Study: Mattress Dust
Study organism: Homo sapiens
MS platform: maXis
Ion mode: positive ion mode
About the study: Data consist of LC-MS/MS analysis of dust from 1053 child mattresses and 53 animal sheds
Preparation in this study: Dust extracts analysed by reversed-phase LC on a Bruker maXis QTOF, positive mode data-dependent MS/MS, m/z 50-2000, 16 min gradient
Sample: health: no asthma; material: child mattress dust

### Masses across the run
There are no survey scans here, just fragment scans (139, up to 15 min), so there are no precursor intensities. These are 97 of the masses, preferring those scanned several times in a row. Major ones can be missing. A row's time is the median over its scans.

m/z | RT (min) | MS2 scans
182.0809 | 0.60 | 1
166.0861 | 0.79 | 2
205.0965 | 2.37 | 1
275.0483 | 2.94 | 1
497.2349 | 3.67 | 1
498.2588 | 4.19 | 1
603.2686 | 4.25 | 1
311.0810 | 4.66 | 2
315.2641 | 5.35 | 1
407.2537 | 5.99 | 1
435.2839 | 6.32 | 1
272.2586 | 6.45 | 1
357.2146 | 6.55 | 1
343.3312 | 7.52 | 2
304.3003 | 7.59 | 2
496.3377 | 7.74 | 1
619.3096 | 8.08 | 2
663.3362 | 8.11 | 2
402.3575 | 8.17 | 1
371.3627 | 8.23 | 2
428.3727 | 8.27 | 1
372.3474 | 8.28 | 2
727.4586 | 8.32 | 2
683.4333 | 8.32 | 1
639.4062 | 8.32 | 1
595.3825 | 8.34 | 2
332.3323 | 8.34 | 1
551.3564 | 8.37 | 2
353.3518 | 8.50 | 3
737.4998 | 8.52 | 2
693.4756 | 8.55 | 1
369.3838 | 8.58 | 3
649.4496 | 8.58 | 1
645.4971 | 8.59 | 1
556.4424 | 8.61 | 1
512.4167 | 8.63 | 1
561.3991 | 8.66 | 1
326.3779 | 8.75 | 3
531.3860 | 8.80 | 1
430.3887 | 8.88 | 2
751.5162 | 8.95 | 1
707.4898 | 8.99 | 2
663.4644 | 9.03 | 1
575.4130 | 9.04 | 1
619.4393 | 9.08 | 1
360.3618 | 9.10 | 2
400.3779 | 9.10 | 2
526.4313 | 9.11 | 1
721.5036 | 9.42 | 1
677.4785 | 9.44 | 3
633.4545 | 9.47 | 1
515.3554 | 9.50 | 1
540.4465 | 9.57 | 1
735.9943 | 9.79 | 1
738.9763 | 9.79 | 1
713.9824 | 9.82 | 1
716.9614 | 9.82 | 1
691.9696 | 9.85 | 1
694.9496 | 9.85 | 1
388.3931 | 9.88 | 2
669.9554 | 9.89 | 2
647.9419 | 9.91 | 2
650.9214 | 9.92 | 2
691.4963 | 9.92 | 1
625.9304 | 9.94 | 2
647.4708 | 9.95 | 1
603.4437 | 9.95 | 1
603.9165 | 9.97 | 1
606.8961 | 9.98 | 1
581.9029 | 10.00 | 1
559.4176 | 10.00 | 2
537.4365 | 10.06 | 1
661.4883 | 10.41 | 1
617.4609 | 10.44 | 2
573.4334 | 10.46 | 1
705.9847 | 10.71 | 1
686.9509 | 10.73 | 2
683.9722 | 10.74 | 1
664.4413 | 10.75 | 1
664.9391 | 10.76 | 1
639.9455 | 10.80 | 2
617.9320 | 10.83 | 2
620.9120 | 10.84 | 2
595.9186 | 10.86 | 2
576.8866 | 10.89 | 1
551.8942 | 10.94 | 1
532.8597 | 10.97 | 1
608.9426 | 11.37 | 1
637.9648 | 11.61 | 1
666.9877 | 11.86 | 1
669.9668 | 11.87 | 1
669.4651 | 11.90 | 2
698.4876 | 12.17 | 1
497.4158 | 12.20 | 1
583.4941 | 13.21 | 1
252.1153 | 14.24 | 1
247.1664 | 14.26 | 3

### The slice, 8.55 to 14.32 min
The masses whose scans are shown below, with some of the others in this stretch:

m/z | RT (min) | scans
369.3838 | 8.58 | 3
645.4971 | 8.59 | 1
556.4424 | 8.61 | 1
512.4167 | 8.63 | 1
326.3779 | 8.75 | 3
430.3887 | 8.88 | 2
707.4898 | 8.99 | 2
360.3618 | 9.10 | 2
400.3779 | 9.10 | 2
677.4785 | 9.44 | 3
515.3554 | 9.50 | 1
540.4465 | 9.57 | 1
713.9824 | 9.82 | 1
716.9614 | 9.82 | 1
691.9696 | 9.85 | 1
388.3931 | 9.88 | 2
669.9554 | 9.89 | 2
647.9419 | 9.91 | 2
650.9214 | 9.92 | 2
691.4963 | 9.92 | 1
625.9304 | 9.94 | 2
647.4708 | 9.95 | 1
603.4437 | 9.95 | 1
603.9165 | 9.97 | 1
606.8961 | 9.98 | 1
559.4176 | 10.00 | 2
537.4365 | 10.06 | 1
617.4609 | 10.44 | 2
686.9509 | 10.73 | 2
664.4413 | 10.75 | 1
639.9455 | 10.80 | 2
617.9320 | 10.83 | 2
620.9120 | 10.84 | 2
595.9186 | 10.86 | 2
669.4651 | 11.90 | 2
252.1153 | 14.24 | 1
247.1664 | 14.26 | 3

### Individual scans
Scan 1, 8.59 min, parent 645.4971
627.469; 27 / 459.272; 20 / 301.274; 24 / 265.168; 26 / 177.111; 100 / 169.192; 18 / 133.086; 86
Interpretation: Formula candidates: C35H70N2O6P+ 0.11. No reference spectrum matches.

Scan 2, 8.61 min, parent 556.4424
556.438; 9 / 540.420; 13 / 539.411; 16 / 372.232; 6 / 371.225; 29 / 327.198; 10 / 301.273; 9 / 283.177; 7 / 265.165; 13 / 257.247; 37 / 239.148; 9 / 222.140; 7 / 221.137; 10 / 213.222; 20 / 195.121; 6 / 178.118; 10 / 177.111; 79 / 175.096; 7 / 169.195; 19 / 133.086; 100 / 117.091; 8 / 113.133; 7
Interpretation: [M+NH4]+ of C28H58O9; a weak lead is Octaethylene glycol monododecyl ether, CCCCCCCCCCCCOCCOCCOCCOCCOCCOCCOCCOCCO or something close to it. Likely class: Organooxygen compounds.
Annotated peaks: 113.133 = C8H17+; 117.091 = C6H13O2+; 133.086 = C6H13O3+; 169.195 = C12H25+; 175.096 = C8H15O4+; 195.121 = C8H19O5+; 213.222 = C14H29O+; 221.137 = C10H21O5+; 239.148 = C10H23O6+; 257.247 = C16H33O2+; 265.165 = C12H25O6+; 283.177 = C12H27O7+; 301.273 = C18H37O3+; 327.198 = C14H31O8+; 371.225 = C16H35O9+; 539.411 = C28H59O9+ (loss of NH3); 556.438 = precursor

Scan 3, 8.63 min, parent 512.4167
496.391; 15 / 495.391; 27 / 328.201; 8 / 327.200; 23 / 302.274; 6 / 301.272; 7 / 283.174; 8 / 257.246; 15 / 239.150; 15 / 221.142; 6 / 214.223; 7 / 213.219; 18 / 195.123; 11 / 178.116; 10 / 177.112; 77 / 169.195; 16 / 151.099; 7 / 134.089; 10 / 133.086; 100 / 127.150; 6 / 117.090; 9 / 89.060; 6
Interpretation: [M+NH4]+ of C26H54O8; a weak lead is Dodecylheptaglycol, CCCCCCCCCCCCOCCOCCOCCOCCOCCOCCOCCO or something close to it. Likely class: Organooxygen compounds.
Annotated peaks: 89.060 = C4H9O2+; 117.090 = C6H13O2+; 133.086 = C6H13O3+; 169.195 = C12H25+; 195.123 = C8H19O5+; 213.219 = C14H29O+; 239.150 = C10H23O6+; 257.246 = C16H33O2+; 283.174 = C12H27O7+; 327.200 = C14H31O8+; 495.391 = C26H55O8+ (loss of NH3)

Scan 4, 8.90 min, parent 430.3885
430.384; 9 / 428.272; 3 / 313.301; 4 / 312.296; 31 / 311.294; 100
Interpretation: [M]+ of C25H52NO4; a weak lead is bis(2-hydroxyethyl)-methyl-(2-octadecanoyloxyethyl)azanium, CCCCCCCCCCCCCCCCCC(=O)OCC[N+](C)(CCO)CCO or something close to it.
Annotated peaks: 311.294 = C20H39O2+; 430.384 = precursor

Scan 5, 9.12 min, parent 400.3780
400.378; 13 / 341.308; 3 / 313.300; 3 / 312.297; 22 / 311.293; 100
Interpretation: [M]+ of C24H50NO3; a weak lead is 2-hydroxyethyl-dimethyl-(2-octadecanoyloxyethyl)azanium, CCCCCCCCCCCCCCCCCC(=O)OCC[N+](C)(C)CCO or something close to it.
Annotated peaks: 311.293 = C20H39O2+ (loss of C4H11NO); 400.378 = precursor

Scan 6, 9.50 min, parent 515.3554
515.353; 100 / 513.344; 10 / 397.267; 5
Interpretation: Tentative composition C26H52NaO8+. This scan alone may not settle the call.

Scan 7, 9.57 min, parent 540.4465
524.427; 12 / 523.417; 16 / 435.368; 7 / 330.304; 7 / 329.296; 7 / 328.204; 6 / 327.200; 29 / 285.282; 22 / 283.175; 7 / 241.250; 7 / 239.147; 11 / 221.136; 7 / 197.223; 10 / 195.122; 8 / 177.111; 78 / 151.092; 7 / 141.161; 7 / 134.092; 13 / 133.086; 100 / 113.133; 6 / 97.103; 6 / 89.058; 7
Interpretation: C28H62NO8+; most likely C28H58O8 as [M+NH4]+. No structure assigned. Likely class: Organooxygen compounds.
Annotated peaks: 97.103 = C7H13+; 113.133 = C8H17+; 195.122 = C8H19O5+; 239.147 = C10H23O6+; 241.250 = C16H33O+; 283.175 = C12H27O7+; 285.282 = C18H37O2+; 327.200 = C14H31O8+; 435.368 = C24H51O6+; 523.417 = C28H59O8+ (loss of NH3)
Possible structures for C28H58O8 [M+NH4]+ (probability): CCCCCCCCCCCCCCOCCOCCOCCOCCOCCOCCOCCO (0.51); CCCCCCCCCCCCC(C)OCCOCCOCCOCCOCCOCCOCCO (in silico) (0.03); none of these (0.46)

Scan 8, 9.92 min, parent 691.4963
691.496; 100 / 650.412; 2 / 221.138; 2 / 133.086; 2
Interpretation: C35H72NaO11+; most likely C35H72O11 as [M+Na]+. No structure assigned. This ion alone may not settle the call.
Annotated peaks: 133.086 = C6H13O3+; 221.138 = C10H21O5+; 691.496 = precursor

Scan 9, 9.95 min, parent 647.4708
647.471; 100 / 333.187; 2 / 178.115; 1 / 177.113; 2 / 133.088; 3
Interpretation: C33H68NaO10+; most likely C33H68O10 as [M+Na]+. No structure assigned. This scan alone may not settle the call.
Annotated peaks: 133.088 = C6H13O3+; 647.471 = precursor
Possible structures for C33H68O10 [M+Na]+ (probability): CCCCCCCCCCCCCCCOCCOCCOCCOCCOCCOCCOCCOCCOCCO (0.17); CCCCCCCCCCCCOCC(C)OCC(C)OCC(C)OCCOCCOCCOCCOCCOCCO (0.07); CCCCCCCCCCCCCOCCOCCOCCOCCOCCOCCOCCOCCOCCOCC (0.06); none of these (0.70)

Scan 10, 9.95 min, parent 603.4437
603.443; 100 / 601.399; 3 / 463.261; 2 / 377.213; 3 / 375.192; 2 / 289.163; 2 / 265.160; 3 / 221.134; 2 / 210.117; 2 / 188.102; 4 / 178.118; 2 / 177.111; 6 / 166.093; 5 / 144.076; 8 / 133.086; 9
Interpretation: C31H64NaO9+; most likely C31H64O9 as [M+Na]+. No structure assigned.
Annotated peaks: 221.134 = C17H17+; 377.213 = C16H34NaO8+; 603.443 = precursor
Possible structures for C31H64O9 [M+Na]+ (probability): CCCCCCCCCCCCCCCOCCOCCOCCOCCOCCOCCOCCOCCO (0.28); CCCCCCCCCCCCCOCCOCCOCCOCCOCCOCCOCCOCCOCC (0.16); CCCCCCCCCCCCOCC(C)OCC(C)OCC(C)OCCOCCOCCOCCOCCO (0.04); none of these (0.52)

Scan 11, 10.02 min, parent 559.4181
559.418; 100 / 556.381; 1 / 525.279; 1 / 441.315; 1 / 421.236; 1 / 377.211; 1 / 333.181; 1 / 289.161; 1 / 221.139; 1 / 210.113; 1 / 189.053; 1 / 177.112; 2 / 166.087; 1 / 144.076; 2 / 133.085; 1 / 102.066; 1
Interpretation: C29H60NaO8+; most likely C29H60O8 as [M+Na]+. No structure assigned. Likely class: Organooxygen compounds.
Annotated peaks: 377.211 = C16H34NaO8+; 441.315 = C23H46NaO6+; 559.418 = precursor
Possible structures for C29H60O8 [M+Na]+ (probability): CCCCCCCCCCCCCOCCOCCOCCOCCOCCOCCOCCOCC (0.36); CCCCCCCCCCCCCCCOCCOCCOCCOCCOCCOCCOCCO (0.15); CCCCCCCCCCCCOCCOCCOCCOCCOCCCCCOCCOCCO (0.04); none of these (0.45)

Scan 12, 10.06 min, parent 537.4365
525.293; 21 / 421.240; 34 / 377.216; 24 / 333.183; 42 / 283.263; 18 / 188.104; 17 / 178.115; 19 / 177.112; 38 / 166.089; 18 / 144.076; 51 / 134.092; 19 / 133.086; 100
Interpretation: Appears at about the same time as scan 11, and together they fit one molecule, C29H60O8, as [M+Na]+ there and [M+H]+ here. The ion is then C29H61O8+.
Annotated peaks: 283.263 = C18H35O2+
Possible structures for C29H60O8 [M+H]+ (probability): CCCCCCCCCCCCCCCOCCOCCOCCOCCOCCOCCOCCO (0.44); CCCCCCCCCCCCCOCC(C)OCC(C)OCCOCCOCCOCCOCCO (0.04); none of these (0.52)

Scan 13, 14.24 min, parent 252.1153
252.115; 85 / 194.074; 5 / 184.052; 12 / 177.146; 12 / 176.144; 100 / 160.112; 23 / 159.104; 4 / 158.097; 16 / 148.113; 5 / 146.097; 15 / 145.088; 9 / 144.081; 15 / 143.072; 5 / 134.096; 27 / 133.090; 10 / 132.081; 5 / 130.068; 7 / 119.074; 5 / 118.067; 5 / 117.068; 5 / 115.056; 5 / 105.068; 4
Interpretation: Mass differences fit C5H8 to 184.052. Formula candidates: C14H19ClNO+ 0.32; C12H18N3OS+ 0.27. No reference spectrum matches.

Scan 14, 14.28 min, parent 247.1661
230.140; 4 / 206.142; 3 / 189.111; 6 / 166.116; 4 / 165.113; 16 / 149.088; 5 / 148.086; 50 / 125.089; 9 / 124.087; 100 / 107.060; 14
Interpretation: Tentative composition C12H19N6+.
Annotated peaks: 107.060 = C6H7N2+; 124.087 = C6H10N3+; 148.086 = C8H10N3+ (loss of C4H9N3); 165.113 = C8H13N4+ (loss of C4H6N2); 230.140 = C12H16N5+ (loss of NH3)

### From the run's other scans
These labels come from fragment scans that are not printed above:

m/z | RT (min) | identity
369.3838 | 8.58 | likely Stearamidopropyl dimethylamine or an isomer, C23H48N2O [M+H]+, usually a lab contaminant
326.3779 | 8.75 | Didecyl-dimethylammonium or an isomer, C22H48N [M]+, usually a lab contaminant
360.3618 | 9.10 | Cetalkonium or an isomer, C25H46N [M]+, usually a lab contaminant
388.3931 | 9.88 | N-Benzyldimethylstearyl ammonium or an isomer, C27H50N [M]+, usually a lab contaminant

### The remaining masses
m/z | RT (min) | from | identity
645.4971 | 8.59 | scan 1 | no label
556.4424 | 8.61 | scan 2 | tentatively Octaethylene glycol monododecyl ether or an isomer, C28H58O9 [M+NH4]+, usually a lab contaminant
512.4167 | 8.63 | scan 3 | tentatively Dodecylheptaglycol or an isomer, C26H54O8 [M+NH4]+, usually a lab contaminant
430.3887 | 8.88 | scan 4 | tentatively bis(2-hydroxyethyl)-methyl-(2-octadecanoyloxyethyl)azanium or an isomer, C25H52NO4 [M]+, usually a lab contaminant
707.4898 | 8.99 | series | likely a PEG-type polymer or detergent, in a series 44.026 Da apart in neutral mass
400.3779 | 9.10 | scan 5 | tentatively 2-hydroxyethyl-dimethyl-(2-octadecanoyloxyethyl)azanium or an isomer, C24H50NO3 [M]+, usually a lab contaminant
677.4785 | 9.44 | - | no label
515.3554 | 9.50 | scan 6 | tentatively C26H52NaO8+
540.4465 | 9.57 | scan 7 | probably C28H58O8 [M+NH4]+
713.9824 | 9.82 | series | likely a PEG-type polymer or detergent, in a series 44.026 Da apart in neutral mass
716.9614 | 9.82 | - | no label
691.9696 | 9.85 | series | likely a PEG-type polymer or detergent, in a series 44.026 Da apart in neutral mass
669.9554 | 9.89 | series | likely a PEG-type polymer or detergent, in a series 44.026 Da apart in neutral mass
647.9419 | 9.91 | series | likely a PEG-type polymer or detergent, in a series 44.026 Da apart in neutral mass
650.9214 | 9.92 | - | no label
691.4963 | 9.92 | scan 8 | probably C35H72O11 [M+Na]+
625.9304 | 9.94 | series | likely a PEG-type polymer or detergent, in a series 44.026 Da apart in neutral mass
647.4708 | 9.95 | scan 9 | probably C33H68O10 [M+Na]+
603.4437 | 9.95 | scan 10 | probably C31H64O9 [M+Na]+
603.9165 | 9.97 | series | likely a PEG-type polymer or detergent, in a series 44.026 Da apart in neutral mass
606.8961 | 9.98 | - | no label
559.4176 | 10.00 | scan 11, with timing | probably [M+Na]+ of the molecule that gives 537.4365 (C29H60O8)
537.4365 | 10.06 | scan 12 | probably C29H60O8 [M+H]+
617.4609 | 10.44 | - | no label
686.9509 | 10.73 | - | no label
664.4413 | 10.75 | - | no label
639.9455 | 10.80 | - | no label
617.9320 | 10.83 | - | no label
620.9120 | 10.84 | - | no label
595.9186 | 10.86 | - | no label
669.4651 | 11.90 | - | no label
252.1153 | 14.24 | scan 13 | no label
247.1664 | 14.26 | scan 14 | tentatively C12H19N6+

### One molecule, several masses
- At 10.06 min, 2 masses probably come from one molecule, C29H60O8: 537.4365 [M+H]+ and 559.4176 [M+Na]+.